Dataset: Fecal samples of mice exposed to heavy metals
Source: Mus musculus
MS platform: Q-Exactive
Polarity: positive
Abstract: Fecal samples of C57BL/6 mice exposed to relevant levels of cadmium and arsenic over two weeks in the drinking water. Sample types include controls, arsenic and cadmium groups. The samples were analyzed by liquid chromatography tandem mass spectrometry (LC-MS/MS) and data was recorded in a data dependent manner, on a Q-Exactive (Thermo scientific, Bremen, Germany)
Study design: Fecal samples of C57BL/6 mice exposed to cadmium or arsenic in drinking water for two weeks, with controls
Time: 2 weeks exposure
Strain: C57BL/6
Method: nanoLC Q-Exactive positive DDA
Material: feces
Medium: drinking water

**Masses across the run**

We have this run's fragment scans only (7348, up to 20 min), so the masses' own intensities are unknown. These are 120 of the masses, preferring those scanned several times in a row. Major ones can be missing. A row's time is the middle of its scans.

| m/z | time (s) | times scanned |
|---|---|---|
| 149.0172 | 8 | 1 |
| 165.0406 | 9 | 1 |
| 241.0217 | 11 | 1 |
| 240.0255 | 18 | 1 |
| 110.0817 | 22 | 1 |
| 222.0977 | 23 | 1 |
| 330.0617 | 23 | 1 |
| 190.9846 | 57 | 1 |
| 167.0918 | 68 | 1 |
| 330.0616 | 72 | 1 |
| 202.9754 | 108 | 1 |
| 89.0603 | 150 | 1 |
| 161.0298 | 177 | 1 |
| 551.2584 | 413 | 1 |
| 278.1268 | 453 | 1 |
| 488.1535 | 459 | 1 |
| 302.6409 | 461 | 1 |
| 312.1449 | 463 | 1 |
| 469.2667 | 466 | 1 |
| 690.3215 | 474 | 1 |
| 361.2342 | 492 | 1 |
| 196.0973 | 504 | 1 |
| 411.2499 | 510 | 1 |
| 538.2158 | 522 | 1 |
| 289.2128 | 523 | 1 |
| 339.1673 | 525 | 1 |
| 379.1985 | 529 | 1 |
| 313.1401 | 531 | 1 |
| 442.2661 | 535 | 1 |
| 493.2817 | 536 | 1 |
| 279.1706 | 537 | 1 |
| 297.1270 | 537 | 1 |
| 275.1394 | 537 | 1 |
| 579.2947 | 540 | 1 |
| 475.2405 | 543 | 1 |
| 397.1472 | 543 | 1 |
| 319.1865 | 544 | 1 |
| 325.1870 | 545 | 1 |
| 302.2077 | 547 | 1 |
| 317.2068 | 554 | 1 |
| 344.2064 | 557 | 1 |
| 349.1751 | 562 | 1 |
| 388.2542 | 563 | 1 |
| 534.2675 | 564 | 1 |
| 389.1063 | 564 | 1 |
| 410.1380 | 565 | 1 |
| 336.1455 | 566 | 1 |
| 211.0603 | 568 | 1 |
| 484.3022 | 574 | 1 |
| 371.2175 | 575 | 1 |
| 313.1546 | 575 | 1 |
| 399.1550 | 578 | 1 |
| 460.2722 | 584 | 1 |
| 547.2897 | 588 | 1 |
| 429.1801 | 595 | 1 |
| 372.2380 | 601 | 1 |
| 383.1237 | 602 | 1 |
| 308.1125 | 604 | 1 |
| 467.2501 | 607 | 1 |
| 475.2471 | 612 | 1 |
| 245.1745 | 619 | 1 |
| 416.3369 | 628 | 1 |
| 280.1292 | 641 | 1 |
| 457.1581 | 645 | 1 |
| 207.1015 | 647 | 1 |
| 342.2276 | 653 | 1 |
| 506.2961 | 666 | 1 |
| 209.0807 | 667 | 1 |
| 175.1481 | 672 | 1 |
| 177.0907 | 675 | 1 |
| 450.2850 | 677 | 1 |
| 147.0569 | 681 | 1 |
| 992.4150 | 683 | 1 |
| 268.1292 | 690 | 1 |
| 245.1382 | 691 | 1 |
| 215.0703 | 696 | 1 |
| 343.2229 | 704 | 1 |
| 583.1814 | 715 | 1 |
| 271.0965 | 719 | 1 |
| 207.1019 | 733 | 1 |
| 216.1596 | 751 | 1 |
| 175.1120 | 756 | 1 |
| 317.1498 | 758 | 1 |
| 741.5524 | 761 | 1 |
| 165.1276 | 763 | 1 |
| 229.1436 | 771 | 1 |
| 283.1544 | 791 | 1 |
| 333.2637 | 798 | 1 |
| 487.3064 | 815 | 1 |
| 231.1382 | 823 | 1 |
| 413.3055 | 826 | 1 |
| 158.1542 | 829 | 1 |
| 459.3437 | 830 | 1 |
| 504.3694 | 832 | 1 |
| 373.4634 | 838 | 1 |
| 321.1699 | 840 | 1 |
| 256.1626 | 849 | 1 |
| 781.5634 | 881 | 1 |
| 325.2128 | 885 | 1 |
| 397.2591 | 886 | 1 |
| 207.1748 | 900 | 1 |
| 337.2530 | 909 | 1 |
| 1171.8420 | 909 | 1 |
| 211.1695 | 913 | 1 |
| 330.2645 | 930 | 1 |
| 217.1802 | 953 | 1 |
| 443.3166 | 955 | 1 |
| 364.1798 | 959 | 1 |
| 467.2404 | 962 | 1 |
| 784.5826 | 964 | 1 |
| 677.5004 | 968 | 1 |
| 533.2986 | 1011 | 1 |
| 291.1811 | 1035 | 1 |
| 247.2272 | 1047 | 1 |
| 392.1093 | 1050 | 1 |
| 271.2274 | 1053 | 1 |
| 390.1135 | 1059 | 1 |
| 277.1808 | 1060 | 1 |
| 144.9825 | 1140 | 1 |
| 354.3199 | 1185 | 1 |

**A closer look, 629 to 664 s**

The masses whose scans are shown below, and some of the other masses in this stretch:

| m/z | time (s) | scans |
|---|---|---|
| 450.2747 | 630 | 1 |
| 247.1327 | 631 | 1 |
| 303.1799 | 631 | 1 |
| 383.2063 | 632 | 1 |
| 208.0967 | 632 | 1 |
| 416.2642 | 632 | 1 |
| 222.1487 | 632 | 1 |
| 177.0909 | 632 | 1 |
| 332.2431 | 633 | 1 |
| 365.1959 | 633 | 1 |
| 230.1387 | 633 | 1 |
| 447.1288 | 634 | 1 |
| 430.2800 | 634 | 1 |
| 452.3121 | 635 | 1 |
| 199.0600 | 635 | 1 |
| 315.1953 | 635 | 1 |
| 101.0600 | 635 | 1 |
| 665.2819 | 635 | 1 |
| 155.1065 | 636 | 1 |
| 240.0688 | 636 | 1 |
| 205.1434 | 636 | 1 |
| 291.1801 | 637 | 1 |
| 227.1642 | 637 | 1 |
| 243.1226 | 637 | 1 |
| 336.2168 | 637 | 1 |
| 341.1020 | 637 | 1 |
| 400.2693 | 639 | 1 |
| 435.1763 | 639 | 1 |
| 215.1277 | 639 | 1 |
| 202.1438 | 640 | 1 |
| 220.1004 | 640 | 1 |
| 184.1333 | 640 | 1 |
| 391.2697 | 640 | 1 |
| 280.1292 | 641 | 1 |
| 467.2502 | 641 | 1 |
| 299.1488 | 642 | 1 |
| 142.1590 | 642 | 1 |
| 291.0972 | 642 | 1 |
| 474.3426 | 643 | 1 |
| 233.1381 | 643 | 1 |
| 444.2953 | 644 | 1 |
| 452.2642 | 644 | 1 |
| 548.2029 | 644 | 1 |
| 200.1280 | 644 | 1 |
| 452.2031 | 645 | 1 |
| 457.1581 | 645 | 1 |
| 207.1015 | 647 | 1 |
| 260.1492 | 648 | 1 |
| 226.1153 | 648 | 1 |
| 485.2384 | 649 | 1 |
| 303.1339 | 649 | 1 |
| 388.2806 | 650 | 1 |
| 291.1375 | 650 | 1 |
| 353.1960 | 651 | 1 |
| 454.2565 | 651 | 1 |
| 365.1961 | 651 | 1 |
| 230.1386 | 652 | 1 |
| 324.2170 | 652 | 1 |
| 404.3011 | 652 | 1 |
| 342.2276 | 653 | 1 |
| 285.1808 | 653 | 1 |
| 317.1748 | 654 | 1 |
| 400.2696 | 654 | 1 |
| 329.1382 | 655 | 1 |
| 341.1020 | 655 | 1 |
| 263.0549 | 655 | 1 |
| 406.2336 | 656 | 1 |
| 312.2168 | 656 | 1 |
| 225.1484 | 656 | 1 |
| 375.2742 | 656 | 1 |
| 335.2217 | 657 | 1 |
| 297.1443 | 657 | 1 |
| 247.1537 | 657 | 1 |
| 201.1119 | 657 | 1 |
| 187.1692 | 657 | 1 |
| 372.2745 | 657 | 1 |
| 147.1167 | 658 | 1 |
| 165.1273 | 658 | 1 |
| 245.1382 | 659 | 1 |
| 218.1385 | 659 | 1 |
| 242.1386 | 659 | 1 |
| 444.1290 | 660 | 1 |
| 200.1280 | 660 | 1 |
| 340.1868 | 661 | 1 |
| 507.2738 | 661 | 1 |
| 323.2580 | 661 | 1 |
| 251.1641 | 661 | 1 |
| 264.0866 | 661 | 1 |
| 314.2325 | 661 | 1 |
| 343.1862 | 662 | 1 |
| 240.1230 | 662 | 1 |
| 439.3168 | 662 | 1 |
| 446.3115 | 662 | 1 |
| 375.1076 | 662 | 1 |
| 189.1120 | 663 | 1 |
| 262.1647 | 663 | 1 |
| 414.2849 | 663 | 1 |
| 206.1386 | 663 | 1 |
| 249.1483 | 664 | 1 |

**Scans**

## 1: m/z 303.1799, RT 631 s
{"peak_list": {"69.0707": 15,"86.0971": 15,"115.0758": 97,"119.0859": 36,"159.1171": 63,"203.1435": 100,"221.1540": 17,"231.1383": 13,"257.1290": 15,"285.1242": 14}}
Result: By mass alone: 159.1171 C12H15+, 119.0859 C9H11+, 86.0971 C5H12N+, 69.0707 C5H9+.

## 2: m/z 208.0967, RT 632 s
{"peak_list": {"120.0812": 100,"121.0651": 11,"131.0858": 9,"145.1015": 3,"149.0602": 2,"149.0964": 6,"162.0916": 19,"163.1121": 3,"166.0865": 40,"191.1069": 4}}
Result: [M+H]+, C11H13NO3, C(Cc1ccccc1)(NC(C)=O)C(=O)O, N-acetylphenylalanine [level 2] Isomers are not excluded. Compound class: Organic acids and derivatives / Carboxylic acids and derivatives.
Fragment ions: 120.0812 = C8H10N+ phenylalanine immonium; 149.0602 = C9H9O2+ (piece *C(Cc1ccccc1)C(=O)O); 162.0916 = C10H12NO+ (loss of CH2O2); 166.0865 = C9H12NO2+ (loss of C2H2O)

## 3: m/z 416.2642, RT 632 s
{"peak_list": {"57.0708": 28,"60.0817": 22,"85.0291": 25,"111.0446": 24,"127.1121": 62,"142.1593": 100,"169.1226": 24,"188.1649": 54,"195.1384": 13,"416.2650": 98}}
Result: Candidate ion formulas, none certain: C21H38NO7+, score 0.71. Under C21H38NO7+: fragment formulas: 195.1384 C12H19O2+, 188.1649 C10H22NO2+, 169.1226 C10H17O2+, 127.1121 C8H15O+, 111.0446 C6H7O2+, 85.0291 C4H5O2+, 57.0708 C4H9+.

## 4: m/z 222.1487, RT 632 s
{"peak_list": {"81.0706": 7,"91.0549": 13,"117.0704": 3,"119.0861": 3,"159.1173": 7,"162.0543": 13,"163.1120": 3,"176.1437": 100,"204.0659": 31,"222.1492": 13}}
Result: Composition C13H20NO2+; not identified further. Class: Carboxylic acids and derivatives.
Fragment ions: 81.0706 = C6H9+ (loss of C7H11NO2); 91.0549 = C7H7+ (loss of C6H13NO2); 159.1173 = C12H15+ (loss of CH5NO2); 176.1437 = C12H18N+ (loss of CH2O2); 222.1492 = C13H20NO2+ (precursor)

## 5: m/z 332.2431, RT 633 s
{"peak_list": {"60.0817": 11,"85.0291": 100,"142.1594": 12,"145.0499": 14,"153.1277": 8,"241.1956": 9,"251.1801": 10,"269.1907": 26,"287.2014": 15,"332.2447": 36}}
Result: Fragments are those of a acylcarnitine. Mass fits CAR 10:0;O, C17H33NO5, as [M+H]+. The places of the oxygens and of any double bond are not determined.
Fragment ions: 60.0817 = C3H10N+; 85.0291 = C4H5O2+; 142.1594 = C9H20N+ (loss of C8H14O5); 145.0499 = C6H9O4+ (loss of C11H25NO); 153.1277 = C10H17O+ (loss of C7H17NO4); 332.2447 = C17H34NO5+ (precursor)

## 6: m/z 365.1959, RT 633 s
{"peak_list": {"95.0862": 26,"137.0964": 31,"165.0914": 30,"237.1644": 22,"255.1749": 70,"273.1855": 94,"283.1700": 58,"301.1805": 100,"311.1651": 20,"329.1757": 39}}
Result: Precursor ion composition C20H29O6+; no structure assigned.
Fragment ions: 95.0862 = C7H11+; 137.0964 = C9H13O+; 165.0914 = C10H13O2+; 237.1644 = C18H21+; 255.1749 = C18H23O+ (loss of C2H6O5); 273.1855 = C18H25O2+ (loss of C2H4O4); 283.1700 = C19H23O2+; 301.1805 = C19H25O3+ (loss of CH2O2 + H2O); 311.1651 = C20H23O3+ (loss of 3 H2O); 329.1757 = C20H25O4+ (loss of 2 H2O)

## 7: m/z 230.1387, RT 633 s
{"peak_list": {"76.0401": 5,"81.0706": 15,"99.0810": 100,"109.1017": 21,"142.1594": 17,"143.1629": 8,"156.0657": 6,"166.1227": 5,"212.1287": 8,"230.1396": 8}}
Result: Composition C11H20NO4+; not identified further. Class: Carboxylic acids and derivatives.
Fragment ions: 76.0401 = C2H6NO2+ (loss of C9H14O2); 81.0706 = C6H9+ (loss of C5H11NO4); 99.0810 = C6H11O+ (loss of C5H9NO3); 109.1017 = C8H13+ (loss of C3H7NO4); 142.1594 = C9H20N+ (loss of C2O4); 156.0657 = C7H10NO3+ (loss of C4H10O); 166.1227 = C10H16NO+ (loss of CH2O2 + H2O); 212.1287 = C11H18NO3+ (loss of H2O); 230.1396 = C11H20NO4+ (precursor)

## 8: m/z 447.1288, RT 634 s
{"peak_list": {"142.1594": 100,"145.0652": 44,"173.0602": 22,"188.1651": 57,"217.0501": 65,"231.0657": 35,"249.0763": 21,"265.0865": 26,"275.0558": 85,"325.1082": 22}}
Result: Likely formula C22H22O10 ([M+H]+, ion C22H23O10+).
Structure candidates for C22H22O10 [M+H]+, most likely first: COc1cc(C2c3c(cc(OC)c(O)c3OC)C=C(C(=O)O)C2C(=O)O)cc(OC)c1O 0.11; COc1cc(C=C2C(=O)OC(c3cc(OC)c(O)c(OC)c3)C2C(=O)O)cc(OC)c1O 0.09; COC1=CC(=CC(C(=O)O)C(=Cc2cc(OC)c(O)c(OC)c2)C(=O)O)C=C(OC)C1=O 0.05; something else 0.75
Fragment ions: 145.0652 = C10H9O+; 173.0602 = C11H9O2+; 217.0501 = C12H9O4+; 231.0657 = C13H11O4+; 249.0763 = C13H13O5+ (loss of C9H10O5); 265.0865 = C17H13O3+ (loss of C5H10O7); 275.0558 = C14H11O6+ (loss of C8H12O4); 325.1082 = C19H17O5+ (loss of C3H6O5)

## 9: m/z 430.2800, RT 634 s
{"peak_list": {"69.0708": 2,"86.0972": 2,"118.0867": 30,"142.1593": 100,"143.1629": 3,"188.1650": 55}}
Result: Candidate ion formulas, none certain: C22H40NO7+, score 0.73. By mass alone: 142.1593 C9H20N+, 118.0867 C5H12NO2+.

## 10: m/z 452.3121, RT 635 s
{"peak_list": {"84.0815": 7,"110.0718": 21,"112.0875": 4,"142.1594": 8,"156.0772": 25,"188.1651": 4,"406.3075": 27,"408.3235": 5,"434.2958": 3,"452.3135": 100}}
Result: Likely formula C24H41N3O5 ([M+H]+, ion C24H42N3O5+).
Structure candidates for C24H41N3O5 [M+H]+, most likely first: O=C(CCCCCCCC1OC1CCCCCCCCO)NC(Cc1cnc[nH]1)C(=O)O (in silico) 0.11; O=C(O)CCCCCCCCCCCCCCCCC(=O)NC(Cc1cnc[nH]1)C(=O)O (in silico) 0.10; something else 0.79
Fragment ions: 84.0815 = C5H10N+; 110.0718 = C5H8N3+; 112.0875 = C5H10N3+; 142.1594 = C9H20N+; 156.0772 = C6H10N3O2+; 188.1651 = C10H22NO2+; 406.3075 = C23H40N3O3+ (loss of CH2O2); 408.3235 = C23H42N3O3+ (loss of CO2); 452.3135 = C24H42N3O5+ (precursor)

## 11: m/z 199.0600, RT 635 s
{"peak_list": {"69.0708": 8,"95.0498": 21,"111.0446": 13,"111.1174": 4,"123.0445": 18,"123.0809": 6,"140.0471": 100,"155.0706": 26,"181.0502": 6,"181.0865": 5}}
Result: Level 3: C9H10O5 | [M+H]+ | Syringic acid or isomer | COc1cc(C(=O)O)cc(OC)c1O. Class: Benzene and substituted derivatives.
Fragment ions: 95.0498 = C6H7O+ (loss of C3H4O4); 123.0445 = C7H7O2+ (loss of C2H4O3); 140.0471 = C7H8O3+•; 155.0706 = C8H11O3+ (loss of CO2); 181.0502 = C9H9O4+ (loss of H2O)

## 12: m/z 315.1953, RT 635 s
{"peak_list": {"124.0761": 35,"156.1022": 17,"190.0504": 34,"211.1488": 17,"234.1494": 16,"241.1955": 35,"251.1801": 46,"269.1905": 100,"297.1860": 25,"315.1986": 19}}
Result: Formula only (level 4): ion C20H27O3+; adduct uncertain.
Fragment ions: 211.1488 = C16H19+ (loss of C4H8O3); 241.1955 = C18H25+ (loss of C2H2O3); 251.1801 = C19H23+ (loss of CH2O2 + H2O); 269.1905 = C19H25O+ (loss of CH2O2); 297.1860 = C20H25O2+ (loss of H2O); 315.1986 = C20H27O3+ (precursor)

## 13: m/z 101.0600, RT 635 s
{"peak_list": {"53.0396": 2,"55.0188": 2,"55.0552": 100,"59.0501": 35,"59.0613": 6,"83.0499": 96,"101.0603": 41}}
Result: Composition C5H9O2+; not identified further. Class: Lactones. Possibly formed in the source.
Fragment ions: 55.0552 = C4H7+ (loss of CH2O2); 59.0501 = C3H7O+ (loss of C2H2O); 83.0499 = C5H7O+ (loss of H2O); 101.0603 = C5H9O2+ (precursor)

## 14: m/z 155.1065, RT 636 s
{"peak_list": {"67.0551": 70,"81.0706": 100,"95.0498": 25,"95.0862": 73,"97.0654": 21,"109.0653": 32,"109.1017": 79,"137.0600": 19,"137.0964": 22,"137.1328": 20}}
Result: Likely formula C9H14O2 ([M+H]+, ion C9H15O2+).
Structure candidates for C9H14O2 [M+H]+, most likely first: 5-pent-1-enyloxolan-2-one, CCCC=CC1CCC(=O)O1 0.21; something else 0.79
Fragment ions: 67.0551 = C5H7+ (loss of C4H8O2); 81.0706 = C6H9+ (loss of C3H6O2); 95.0498 = C6H7O+ (loss of C3H8O); 95.0862 = C7H11+ (loss of C2H4O2); 97.0654 = C6H9O+ (loss of C3H6O); 109.0653 = C7H9O+ (loss of C2H6O); 109.1017 = C8H13+ (loss of CH2O2); 137.0964 = C9H13O+ (loss of H2O)

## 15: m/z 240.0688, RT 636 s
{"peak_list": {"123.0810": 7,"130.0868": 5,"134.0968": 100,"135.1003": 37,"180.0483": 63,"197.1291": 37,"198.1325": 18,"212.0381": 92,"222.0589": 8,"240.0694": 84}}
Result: Candidate ion formulas, none certain: C11H14NO3S+, score 0.73. The first would be C11H13NO3S as [M+H]+. Under C11H14NO3S+: fragments: 222.0589 C11H12NO2S+, 212.0381 C9H10NO3S+, 180.0483 C9H10NOS+, 134.0968 C9H12N+, 123.0810 C8H11O+. Precursor loses C2H4 to 212.0381, C2H4O2 to 180.0483.

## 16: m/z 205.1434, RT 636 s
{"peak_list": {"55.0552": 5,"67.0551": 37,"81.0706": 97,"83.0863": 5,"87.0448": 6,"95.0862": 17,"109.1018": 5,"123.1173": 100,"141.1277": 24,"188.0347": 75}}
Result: Likely formula C10H20O4 ([M+H]+, ion C10H21O4+).
Structure candidates for C10H20O4 [M+H]+, most likely first: 2,10-dihydroxydecanoic acid, O=C(O)C(O)CCCCCCCCO 0.16; something else 0.84
Fragment ions: 55.0552 = C4H7+ (loss of C6H14O4); 67.0551 = C5H7+; 81.0706 = C6H9+; 83.0863 = C6H11+ (loss of C4H10O4); 87.0448 = C4H7O2+ (loss of C6H14O2); 95.0862 = C7H11+; 109.1018 = C8H13+; 123.1173 = C9H15+; 141.1277 = C9H17O+ (loss of CH2O2 + H2O)

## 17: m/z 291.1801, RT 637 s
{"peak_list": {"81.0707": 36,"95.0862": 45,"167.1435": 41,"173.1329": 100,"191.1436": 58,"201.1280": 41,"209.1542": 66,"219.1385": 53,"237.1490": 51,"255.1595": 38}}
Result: Likely formula C14H26O6 ([M+H]+, ion C14H27O6+).
Structure candidates for C14H26O6 [M+H]+, most likely first: O=C(O)CC(O)CCCCCCCCC(O)CC(=O)O (in silico) 0.07; something else 0.93
Fragment ions: 81.0707 = C6H9+; 95.0862 = C7H11+ (loss of C7H16O6); 167.1435 = C11H19O+ (loss of C3H8O5); 173.1329 = C13H17+; 191.1436 = C13H19O+; 201.1280 = C14H17O+; 209.1542 = C13H21O2+; 219.1385 = C14H19O2+; 237.1490 = C14H21O3+ (loss of 3 H2O); 255.1595 = C14H23O4+ (loss of 2 H2O)

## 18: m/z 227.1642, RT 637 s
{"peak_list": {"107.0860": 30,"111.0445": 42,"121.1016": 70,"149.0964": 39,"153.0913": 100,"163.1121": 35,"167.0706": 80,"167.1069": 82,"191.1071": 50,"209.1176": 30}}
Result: Likely formula C13H22O3 ([M+H]+, ion C13H23O3+).
Fragment ions: 107.0860 = C8H11+ (loss of C5H12O3); 111.0445 = C6H7O2+ (loss of C7H16O); 121.1016 = C9H13+ (loss of C4H10O3); 149.0964 = C10H13O+; 153.0913 = C9H13O2+ (loss of C4H10O); 163.1121 = C11H15O+; 167.1069 = C10H15O2+ (loss of C3H8O)

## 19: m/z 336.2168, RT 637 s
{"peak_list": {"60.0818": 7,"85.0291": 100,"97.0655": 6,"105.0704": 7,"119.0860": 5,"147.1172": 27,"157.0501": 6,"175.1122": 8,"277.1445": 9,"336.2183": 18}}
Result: Composition C19H30NO4+; not identified further. Class: Fatty Acyls.
Fragment ions: 60.0818 = C3H10N+; 85.0291 = C4H5O2+; 97.0655 = C6H9O+; 105.0704 = C8H9+; 119.0860 = C9H11+; 147.1172 = C11H15+ (loss of C8H15NO4); 157.0501 = C7H9O4+ (loss of C12H21N); 175.1122 = C12H15O+ (loss of C7H15NO3); 277.1445 = C16H21O4+ (loss of C3H9N); 336.2183 = C19H30NO4+ (precursor)

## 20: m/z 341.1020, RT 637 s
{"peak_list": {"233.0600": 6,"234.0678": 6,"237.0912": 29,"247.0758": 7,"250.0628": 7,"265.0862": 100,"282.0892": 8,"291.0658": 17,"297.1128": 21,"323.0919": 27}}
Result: Likely formula C19H16O6 ([M+H]+, ion C19H17O6+).
Fragment ions: 233.0600 = C16H9O2+ (loss of C3H8O4); 237.0912 = C16H13O2+ (loss of C3H4O4); 247.0758 = C17H11O2+ (loss of C2H6O4); 265.0862 = C17H13O3+ (loss of C2H4O3); 291.0658 = C18H11O4+; 297.1128 = C18H17O4+ (loss of CO2); 323.0919 = C19H15O5+ (loss of H2O)

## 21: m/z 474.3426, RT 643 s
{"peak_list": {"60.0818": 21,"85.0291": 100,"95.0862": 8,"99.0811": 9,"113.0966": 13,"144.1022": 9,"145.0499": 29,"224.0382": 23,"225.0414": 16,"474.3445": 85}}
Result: Tentatively the lipid CAR 18:1;O3 (C25H47NO7, [M+H]+).
Fragment ions: 60.0818 = C3H10N+; 85.0291 = C4H5O2+; 95.0862 = C7H11+; 99.0811 = C6H11O+; 113.0966 = C7H13O+; 144.1022 = C7H14NO2+; 145.0499 = C6H9O4+; 474.3445 = C25H48NO7+ (precursor)

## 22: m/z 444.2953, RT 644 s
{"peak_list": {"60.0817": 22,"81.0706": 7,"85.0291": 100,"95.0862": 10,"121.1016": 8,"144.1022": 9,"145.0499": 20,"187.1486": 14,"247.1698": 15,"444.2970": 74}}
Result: Likely formula C23H41NO7 ([M+H]+, ion C23H42NO7+).
Fragment ions: 60.0817 = C3H10N+; 81.0706 = C6H9+; 85.0291 = C4H5O2+; 95.0862 = C7H11+; 121.1016 = C9H13+; 144.1022 = C7H14NO2+; 145.0499 = C6H9O4+; 187.1486 = C14H19+; 444.2970 = C23H42NO7+ (precursor)

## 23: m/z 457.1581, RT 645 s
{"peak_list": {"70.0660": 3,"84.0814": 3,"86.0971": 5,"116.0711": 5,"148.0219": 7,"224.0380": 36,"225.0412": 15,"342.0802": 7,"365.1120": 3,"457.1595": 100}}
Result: Likely formula C21H26N2O8 ([M+Na]+, ion C21H26N2NaO8+). Class: Benzene and substituted derivatives. Another ion of the same compound would help confirm this.
Fragment ions: 70.0660 = C4H8N+; 84.0814 = C5H10N+; 86.0971 = C5H12N+; 116.0711 = C5H10NO2+; 148.0219 = C2H7NNaO5+; 224.0380 = C4H11NNaO8+; 365.1120 = C18H18N2NaO5+ (loss of C3H8O3); 457.1595 = C21H26N2NaO8+ (precursor)

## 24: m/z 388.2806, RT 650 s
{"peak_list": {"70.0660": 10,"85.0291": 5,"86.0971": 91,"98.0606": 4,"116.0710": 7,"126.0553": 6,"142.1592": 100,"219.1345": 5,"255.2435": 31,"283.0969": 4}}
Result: Candidate ion formulas, none certain: C19H38N3O5+, score 0.37. By mass alone: 142.1592 C9H20N+, 116.0710 C5H10NO2+, 86.0971 C5H12N+, 85.0291 C4H5O2+, 70.0660 C4H8N+. Often a marker: 86.0971 (leucine or isoleucine immonium); isomers are possible.

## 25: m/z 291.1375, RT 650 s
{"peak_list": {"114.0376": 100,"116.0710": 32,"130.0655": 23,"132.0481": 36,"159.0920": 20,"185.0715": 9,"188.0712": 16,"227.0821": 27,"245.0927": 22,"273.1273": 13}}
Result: Ion formula probably C12H23N2O4S+.
Fragment ions: 114.0376 = C5H8NS+ (loss of C7H15NO4); 116.0710 = C5H10NO2+ (loss of C7H13NO2S); 130.0655 = C9H8N+; 132.0481 = C5H10NOS+ (loss of C7H13NO3); 159.0920 = C10H11N2+; 273.1273 = C12H21N2O3S+ (loss of H2O)

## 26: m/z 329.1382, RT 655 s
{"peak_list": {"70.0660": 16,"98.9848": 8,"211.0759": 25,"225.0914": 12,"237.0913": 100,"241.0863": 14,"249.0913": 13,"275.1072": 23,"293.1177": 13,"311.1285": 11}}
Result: Candidate ion formulas, none certain: C11H25N2O7S+, score 0.11. Precursor loses H2O to 311.1285, 2 H2O to 293.1177, 3 H2O to 275.1072. By mass alone: 70.0660 C4H8N+. Often a marker: 70.0660 (proline immonium); isomers are possible.

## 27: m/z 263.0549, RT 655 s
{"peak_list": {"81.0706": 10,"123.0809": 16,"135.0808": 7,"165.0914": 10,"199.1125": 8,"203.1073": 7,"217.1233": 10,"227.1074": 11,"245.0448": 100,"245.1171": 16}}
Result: Ion formula probably C13H11O6+.
Fragment ions: 245.0448 = C13H9O5+ (loss of H2O)

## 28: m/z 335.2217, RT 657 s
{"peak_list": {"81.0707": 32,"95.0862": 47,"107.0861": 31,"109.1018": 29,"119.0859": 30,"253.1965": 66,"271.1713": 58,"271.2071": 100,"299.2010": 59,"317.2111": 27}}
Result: Precursor loses H2O to 317.2111, 2 H2O to 299.2010, CH2O2 + H2O to 271.2071. By mass alone: 119.0859 C9H11+, 109.1018 C8H13+, 107.0861 C8H11+, 95.0862 C7H11+, 81.0707 C6H9+.

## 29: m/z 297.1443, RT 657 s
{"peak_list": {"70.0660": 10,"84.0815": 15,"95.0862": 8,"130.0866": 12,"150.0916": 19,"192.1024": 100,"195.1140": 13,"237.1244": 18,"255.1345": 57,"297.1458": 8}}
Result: Likely formula C14H20N2O5 ([M+H]+, ion C14H21N2O5+). Class: Carboxylic acids and derivatives.
Fragment ions: 70.0660 = C4H8N+; 84.0815 = C5H10N+; 95.0862 = C7H11+; 130.0866 = C6H12NO2+ (loss of C8H9NO3); 150.0916 = C9H12NO+ (loss of C5H9NO4); 192.1024 = C11H14NO2+ (loss of C3H7NO3); 195.1140 = C10H15N2O2+ (loss of C4H6O3); 237.1244 = C12H17N2O3+ (loss of C2H4O2); 255.1345 = C12H19N2O4+ (loss of C2H2O); 297.1458 = C14H21N2O5+ (precursor)

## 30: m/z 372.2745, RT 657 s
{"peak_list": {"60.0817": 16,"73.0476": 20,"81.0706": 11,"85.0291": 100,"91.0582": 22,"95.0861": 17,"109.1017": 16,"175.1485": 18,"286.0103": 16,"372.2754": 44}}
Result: [M+H]+ of CAR 13:1;O, C20H37NO5 (rule-based lipid annotation).
Fragment ions: 60.0817 = C3H10N+; 81.0706 = C6H9+; 85.0291 = C4H5O2+; 95.0861 = C7H11+; 109.1017 = C8H13+; 175.1485 = C13H19+; 372.2754 = C20H38NO5+ (precursor)

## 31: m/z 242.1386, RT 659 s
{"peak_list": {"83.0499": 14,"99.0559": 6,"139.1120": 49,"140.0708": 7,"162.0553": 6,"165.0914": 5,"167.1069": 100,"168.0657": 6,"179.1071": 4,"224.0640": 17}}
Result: Ion formula probably C12H20NO4+. Class: Carboxylic acids and derivatives.
Fragment ions: 83.0499 = C5H7O+ (loss of C7H13NO3); 139.1120 = C9H15O+ (loss of C3H5NO3); 140.0708 = C7H10NO2+ (loss of C5H10O2); 162.0553 = C9H8NO2+; 165.0914 = C10H13O2+ (loss of C2H7NO2); 167.1069 = C10H15O2+ (loss of C2H5NO2); 168.0657 = C8H10NO3+ (loss of C4H10O); 179.1071 = C11H15O2+ (loss of CH5NO2)

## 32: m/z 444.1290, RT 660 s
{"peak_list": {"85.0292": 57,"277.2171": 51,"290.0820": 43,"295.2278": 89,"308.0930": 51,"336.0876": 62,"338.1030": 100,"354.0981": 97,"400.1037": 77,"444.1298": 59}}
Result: By mass alone: 85.0292 C4H5O2+.

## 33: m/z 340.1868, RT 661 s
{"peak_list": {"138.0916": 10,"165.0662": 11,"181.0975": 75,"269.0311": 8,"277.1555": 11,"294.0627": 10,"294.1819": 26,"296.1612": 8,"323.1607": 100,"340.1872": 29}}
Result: Composition C16H26N3O5+; not identified further.
Fragment ions: 138.0916 = C8H12NO+; 165.0662 = C8H9N2O2+ (loss of C8H17NO3); 181.0975 = C9H13N2O2+ (loss of C7H13NO3); 277.1555 = C15H21N2O3+ (loss of CH5NO2); 294.1819 = C15H24N3O3+ (loss of CH2O2); 296.1612 = C14H22N3O4+ (loss of C2H4O); 323.1607 = C16H23N2O5+ (loss of NH3); 340.1872 = C16H26N3O5+ (precursor)

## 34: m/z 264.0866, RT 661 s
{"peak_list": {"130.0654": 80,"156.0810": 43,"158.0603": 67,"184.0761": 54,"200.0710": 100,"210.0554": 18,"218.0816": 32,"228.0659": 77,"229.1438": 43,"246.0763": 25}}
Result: Ion C13H14NO5+; neutral C13H13NO5, RDBE 8; structure open.
Fragment ions: 130.0654 = C9H8N+ (loss of C4H6O5); 156.0810 = C11H10N+ (loss of C2H4O5); 158.0603 = C10H8NO+ (loss of C3H6O4); 184.0761 = C12H10NO+ (loss of CH4O4); 200.0710 = C12H10NO2+ (loss of CH2O2 + H2O); 210.0554 = C13H8NO2+ (loss of 3 H2O); 218.0816 = C12H12NO3+ (loss of CH2O2); 228.0659 = C13H10NO3+ (loss of 2 H2O); 246.0763 = C13H12NO4+ (loss of H2O)

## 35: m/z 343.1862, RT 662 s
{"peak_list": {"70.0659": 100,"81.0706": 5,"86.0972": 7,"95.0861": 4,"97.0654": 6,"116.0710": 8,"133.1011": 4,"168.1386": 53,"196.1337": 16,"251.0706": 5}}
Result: Likely formula C16H26N2O6 ([M+H]+, ion C16H27N2O6+). Class: Carboxylic acids and derivatives. This scan alone may not settle the call.
Fragment ions: 70.0659 = C4H8N+; 81.0706 = C6H9+; 86.0972 = C5H12N+; 95.0861 = C7H11+; 97.0654 = C6H9O+; 116.0710 = C5H10NO2+; 133.1011 = C10H13+; 168.1386 = C10H18NO+ (loss of C6H9NO5); 196.1337 = C11H18NO2+ (loss of C5H9NO4)

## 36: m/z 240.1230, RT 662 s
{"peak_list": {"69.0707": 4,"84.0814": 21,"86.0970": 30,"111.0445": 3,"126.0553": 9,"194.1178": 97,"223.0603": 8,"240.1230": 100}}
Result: Likely formula C12H17NO4 ([M+H]+, ion C12H18NO4+). Class: Carboxylic acids and derivatives.
Fragment ions: 84.0814 = C5H10N+ (loss of C7H8O4); 86.0970 = C5H12N+ (loss of C7H6O4); 126.0553 = C6H8NO2+ (loss of C6H10O2); 194.1178 = C11H16NO2+ (loss of CH2O2); 240.1230 = C12H18NO4+ (precursor)

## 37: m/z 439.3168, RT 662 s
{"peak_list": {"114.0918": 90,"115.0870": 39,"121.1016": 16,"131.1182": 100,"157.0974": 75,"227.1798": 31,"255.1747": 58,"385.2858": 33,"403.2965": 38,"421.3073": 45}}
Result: Likely formula C24H42N2O5 ([M+H]+, ion C24H43N2O5+).
Fragment ions: 114.0918 = C6H12NO+; 115.0870 = C5H11N2O+; 121.1016 = C9H13+; 131.1182 = C6H15N2O+; 157.0974 = C7H13N2O2+; 227.1798 = C17H23+; 385.2858 = C24H37N2O2+ (loss of 3 H2O); 403.2965 = C24H39N2O3+ (loss of 2 H2O); 421.3073 = C24H41N2O4+ (loss of H2O)

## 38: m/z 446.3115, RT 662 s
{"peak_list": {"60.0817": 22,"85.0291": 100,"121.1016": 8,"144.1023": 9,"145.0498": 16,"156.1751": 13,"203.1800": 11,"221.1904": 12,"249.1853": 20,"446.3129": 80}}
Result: Likely formula C23H43NO7 ([M+H]+, ion C23H44NO7+). Class: Fatty Acyls.
Fragment ions: 60.0817 = C3H10N+; 85.0291 = C4H5O2+; 121.1016 = C9H13+; 144.1023 = C7H14NO2+; 145.0498 = C6H9O4+; 156.1751 = C10H22N+; 203.1800 = C15H23+; 221.1904 = C15H25O+; 446.3129 = C23H44NO7+ (precursor)

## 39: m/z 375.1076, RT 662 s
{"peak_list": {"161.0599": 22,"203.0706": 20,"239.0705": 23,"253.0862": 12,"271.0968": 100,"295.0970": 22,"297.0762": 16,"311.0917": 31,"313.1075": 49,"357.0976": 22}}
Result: Likely formula C19H18O8 ([M+H]+, ion C19H19O8+).
Fragment ions: 161.0599 = C10H9O2+; 203.0706 = C12H11O3+ (loss of C7H8O5); 239.0705 = C15H11O3+ (loss of C4H8O5); 253.0862 = C16H13O3+ (loss of C3H6O5); 271.0968 = C16H15O4+ (loss of C3H4O4); 295.0970 = C18H15O4+ (loss of CH4O4); 297.0762 = C17H13O5+ (loss of C2H6O3); 311.0917 = C18H15O5+ (loss of CH2O2 + H2O); 313.1075 = C18H17O5+ (loss of CH2O3); 357.0976 = C19H17O7+ (loss of H2O)

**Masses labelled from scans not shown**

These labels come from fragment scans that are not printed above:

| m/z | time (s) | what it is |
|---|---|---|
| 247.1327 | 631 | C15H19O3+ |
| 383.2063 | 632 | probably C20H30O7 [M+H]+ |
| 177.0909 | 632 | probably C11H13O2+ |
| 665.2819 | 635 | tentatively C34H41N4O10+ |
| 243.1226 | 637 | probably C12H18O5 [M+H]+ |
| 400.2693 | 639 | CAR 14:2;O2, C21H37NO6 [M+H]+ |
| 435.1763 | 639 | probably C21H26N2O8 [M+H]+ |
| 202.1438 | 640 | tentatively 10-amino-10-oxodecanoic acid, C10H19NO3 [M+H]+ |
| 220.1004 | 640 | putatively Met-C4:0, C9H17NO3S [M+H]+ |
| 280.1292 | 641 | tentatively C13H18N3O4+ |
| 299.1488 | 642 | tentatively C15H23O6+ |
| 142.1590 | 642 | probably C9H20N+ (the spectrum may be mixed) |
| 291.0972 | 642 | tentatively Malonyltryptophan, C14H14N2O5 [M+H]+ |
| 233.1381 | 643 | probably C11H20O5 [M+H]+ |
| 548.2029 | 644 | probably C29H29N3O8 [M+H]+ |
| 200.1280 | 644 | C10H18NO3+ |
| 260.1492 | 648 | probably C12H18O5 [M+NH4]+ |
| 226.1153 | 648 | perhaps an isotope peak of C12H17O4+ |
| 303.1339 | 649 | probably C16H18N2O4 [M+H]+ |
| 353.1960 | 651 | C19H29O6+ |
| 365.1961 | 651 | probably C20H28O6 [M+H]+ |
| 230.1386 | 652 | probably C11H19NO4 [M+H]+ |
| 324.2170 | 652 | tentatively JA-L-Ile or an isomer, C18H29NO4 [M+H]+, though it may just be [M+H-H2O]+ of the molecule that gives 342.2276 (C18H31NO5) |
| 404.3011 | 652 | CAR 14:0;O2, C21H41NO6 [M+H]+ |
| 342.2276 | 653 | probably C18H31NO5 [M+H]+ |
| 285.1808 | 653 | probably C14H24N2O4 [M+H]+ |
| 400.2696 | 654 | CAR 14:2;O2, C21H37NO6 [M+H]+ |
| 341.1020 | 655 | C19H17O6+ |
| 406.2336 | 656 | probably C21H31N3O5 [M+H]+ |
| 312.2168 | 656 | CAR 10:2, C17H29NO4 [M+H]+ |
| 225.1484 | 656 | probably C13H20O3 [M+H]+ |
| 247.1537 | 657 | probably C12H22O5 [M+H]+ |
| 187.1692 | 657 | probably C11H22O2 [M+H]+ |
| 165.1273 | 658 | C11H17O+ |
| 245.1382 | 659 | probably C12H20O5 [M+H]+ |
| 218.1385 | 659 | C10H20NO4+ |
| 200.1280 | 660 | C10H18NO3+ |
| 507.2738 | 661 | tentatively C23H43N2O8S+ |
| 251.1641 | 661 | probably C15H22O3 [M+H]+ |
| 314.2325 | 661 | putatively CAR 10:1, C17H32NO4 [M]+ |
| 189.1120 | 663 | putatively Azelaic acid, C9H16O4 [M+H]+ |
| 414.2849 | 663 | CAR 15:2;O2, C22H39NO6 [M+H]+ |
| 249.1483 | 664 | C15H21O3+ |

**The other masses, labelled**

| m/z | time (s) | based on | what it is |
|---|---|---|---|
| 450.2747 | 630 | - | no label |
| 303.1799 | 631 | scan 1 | no label |
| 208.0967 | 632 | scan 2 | putatively N-acetylphenylalanine, C11H13NO3 [M+H]+ |
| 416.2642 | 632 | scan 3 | no label |
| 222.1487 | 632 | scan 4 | C13H20NO2+ |
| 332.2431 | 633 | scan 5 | CAR 10:0;O, C17H33NO5 [M+H]+ |
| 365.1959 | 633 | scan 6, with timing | probably [M+H-H2O]+ of the molecule that gives 383.2063 (C20H30O7) |
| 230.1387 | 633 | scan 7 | C11H20NO4+ |
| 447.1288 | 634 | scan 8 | probably C22H22O10 [M+H]+ |
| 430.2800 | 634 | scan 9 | no label |
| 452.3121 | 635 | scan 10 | probably C24H41N3O5 [M+H]+ |
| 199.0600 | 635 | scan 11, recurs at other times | tentatively Syringic acid or an isomer, C9H10O5 [M+H]+ (perhaps background, or a peak's tail) |
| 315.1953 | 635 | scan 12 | C20H27O3+ |
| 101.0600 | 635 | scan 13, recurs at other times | C5H9O2+ (perhaps background, or a peak's tail) |
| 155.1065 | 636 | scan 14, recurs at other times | probably C9H14O2 [M+H]+ (perhaps background, or a peak's tail) |
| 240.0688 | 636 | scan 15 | no label |
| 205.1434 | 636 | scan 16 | probably C10H20O4 [M+H]+ |
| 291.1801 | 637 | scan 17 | probably C14H26O6 [M+H]+ |
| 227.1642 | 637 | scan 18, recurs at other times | probably C13H22O3 [M+H]+ (perhaps background, or a peak's tail) |
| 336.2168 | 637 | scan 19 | C19H30NO4+ |
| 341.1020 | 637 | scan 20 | probably C19H16O6 [M+H]+ |
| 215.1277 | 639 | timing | probably [M+H-H2O]+ of the molecule that gives 233.1381 (C11H20O5) |
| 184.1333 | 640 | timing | probably [M+H-H2O]+ of the molecule that gives 202.1438 (tentatively 10-amino-10-oxodecanoic acid) |
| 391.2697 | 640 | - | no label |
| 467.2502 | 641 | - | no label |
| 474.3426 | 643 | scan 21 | tentatively CAR 18:1;O3, C25H47NO7 [M+H]+ |
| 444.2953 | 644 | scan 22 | probably C23H41NO7 [M+H]+ |
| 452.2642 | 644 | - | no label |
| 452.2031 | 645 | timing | probably [M+NH4]+ of the molecule that gives 457.1581 (C21H26N2O8) |
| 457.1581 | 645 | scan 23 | probably C21H26N2O8 [M+Na]+ |
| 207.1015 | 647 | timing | probably [M+H-2H2O]+ of the molecule that gives 260.1492 (C12H18O5) |
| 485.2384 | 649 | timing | probably [2M+H]+ of the molecule that gives 260.1492 (C12H18O5) |
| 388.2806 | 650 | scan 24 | no label |
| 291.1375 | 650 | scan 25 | tentatively C12H23N2O4S+ |
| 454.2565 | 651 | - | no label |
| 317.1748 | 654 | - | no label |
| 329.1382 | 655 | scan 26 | no label |
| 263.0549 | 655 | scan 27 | tentatively C13H11O6+ |
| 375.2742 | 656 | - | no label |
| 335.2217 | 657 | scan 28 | no label |
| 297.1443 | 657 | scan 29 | probably C14H20N2O5 [M+H]+ |
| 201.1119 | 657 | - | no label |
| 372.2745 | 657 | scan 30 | CAR 13:1;O, C20H37NO5 [M+H]+ |
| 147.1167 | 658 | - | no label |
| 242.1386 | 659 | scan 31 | tentatively C12H20NO4+ |
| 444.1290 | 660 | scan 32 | no label |
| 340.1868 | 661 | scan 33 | C16H26N3O5+ |
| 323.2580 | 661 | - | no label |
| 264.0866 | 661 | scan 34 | C13H14NO5+ |
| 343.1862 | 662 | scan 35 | probably C16H26N2O6 [M+H]+ |
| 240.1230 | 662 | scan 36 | probably C12H17NO4 [M+H]+ |
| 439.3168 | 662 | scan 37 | probably C24H42N2O5 [M+H]+ |
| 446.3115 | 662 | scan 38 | probably C23H43NO7 [M+H]+ |
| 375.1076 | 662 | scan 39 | probably C19H18O8 [M+H]+ |
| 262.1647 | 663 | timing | probably [M+NH4]+ of the molecule that gives 245.1382 (C12H20O5) |
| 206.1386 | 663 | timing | probably [M+NH4]+ of the molecule that gives 189.1120 (putatively Azelaic acid) |

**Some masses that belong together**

- At 632 s, 2 masses probably come from one molecule, C20H30O7: 383.2063 [M+H]+ and 365.1959 [M+H-H2O]+.
- At 640 s, 2 masses probably come from one molecule, tentatively 10-amino-10-oxodecanoic acid (C10H19NO3): 202.1438 [M+H]+ and 184.1333 [M+H-H2O]+.
- At 643 s, 2 masses probably come from one molecule, C11H20O5: 233.1381 [M+H]+ and 215.1277 [M+H-H2O]+.
- At 645 s, 2 masses probably come from one molecule, C21H26N2O8: 457.1581 [M+Na]+ and 452.2031 [M+NH4]+.
- At 648 s, 3 masses probably come from one molecule, C12H18O5: 260.1492 [M+NH4]+, 207.1015 [M+H-2H2O]+ and 485.2384 [2M+H]+.
- At 659 s, 2 masses probably come from one molecule, C12H20O5: 245.1382 [M+H]+ and 262.1647 [M+NH4]+.
- At 663 s, 2 masses probably come from one molecule, putatively Azelaic acid (C9H16O4): 189.1120 [M+H]+ and 206.1386 [M+NH4]+.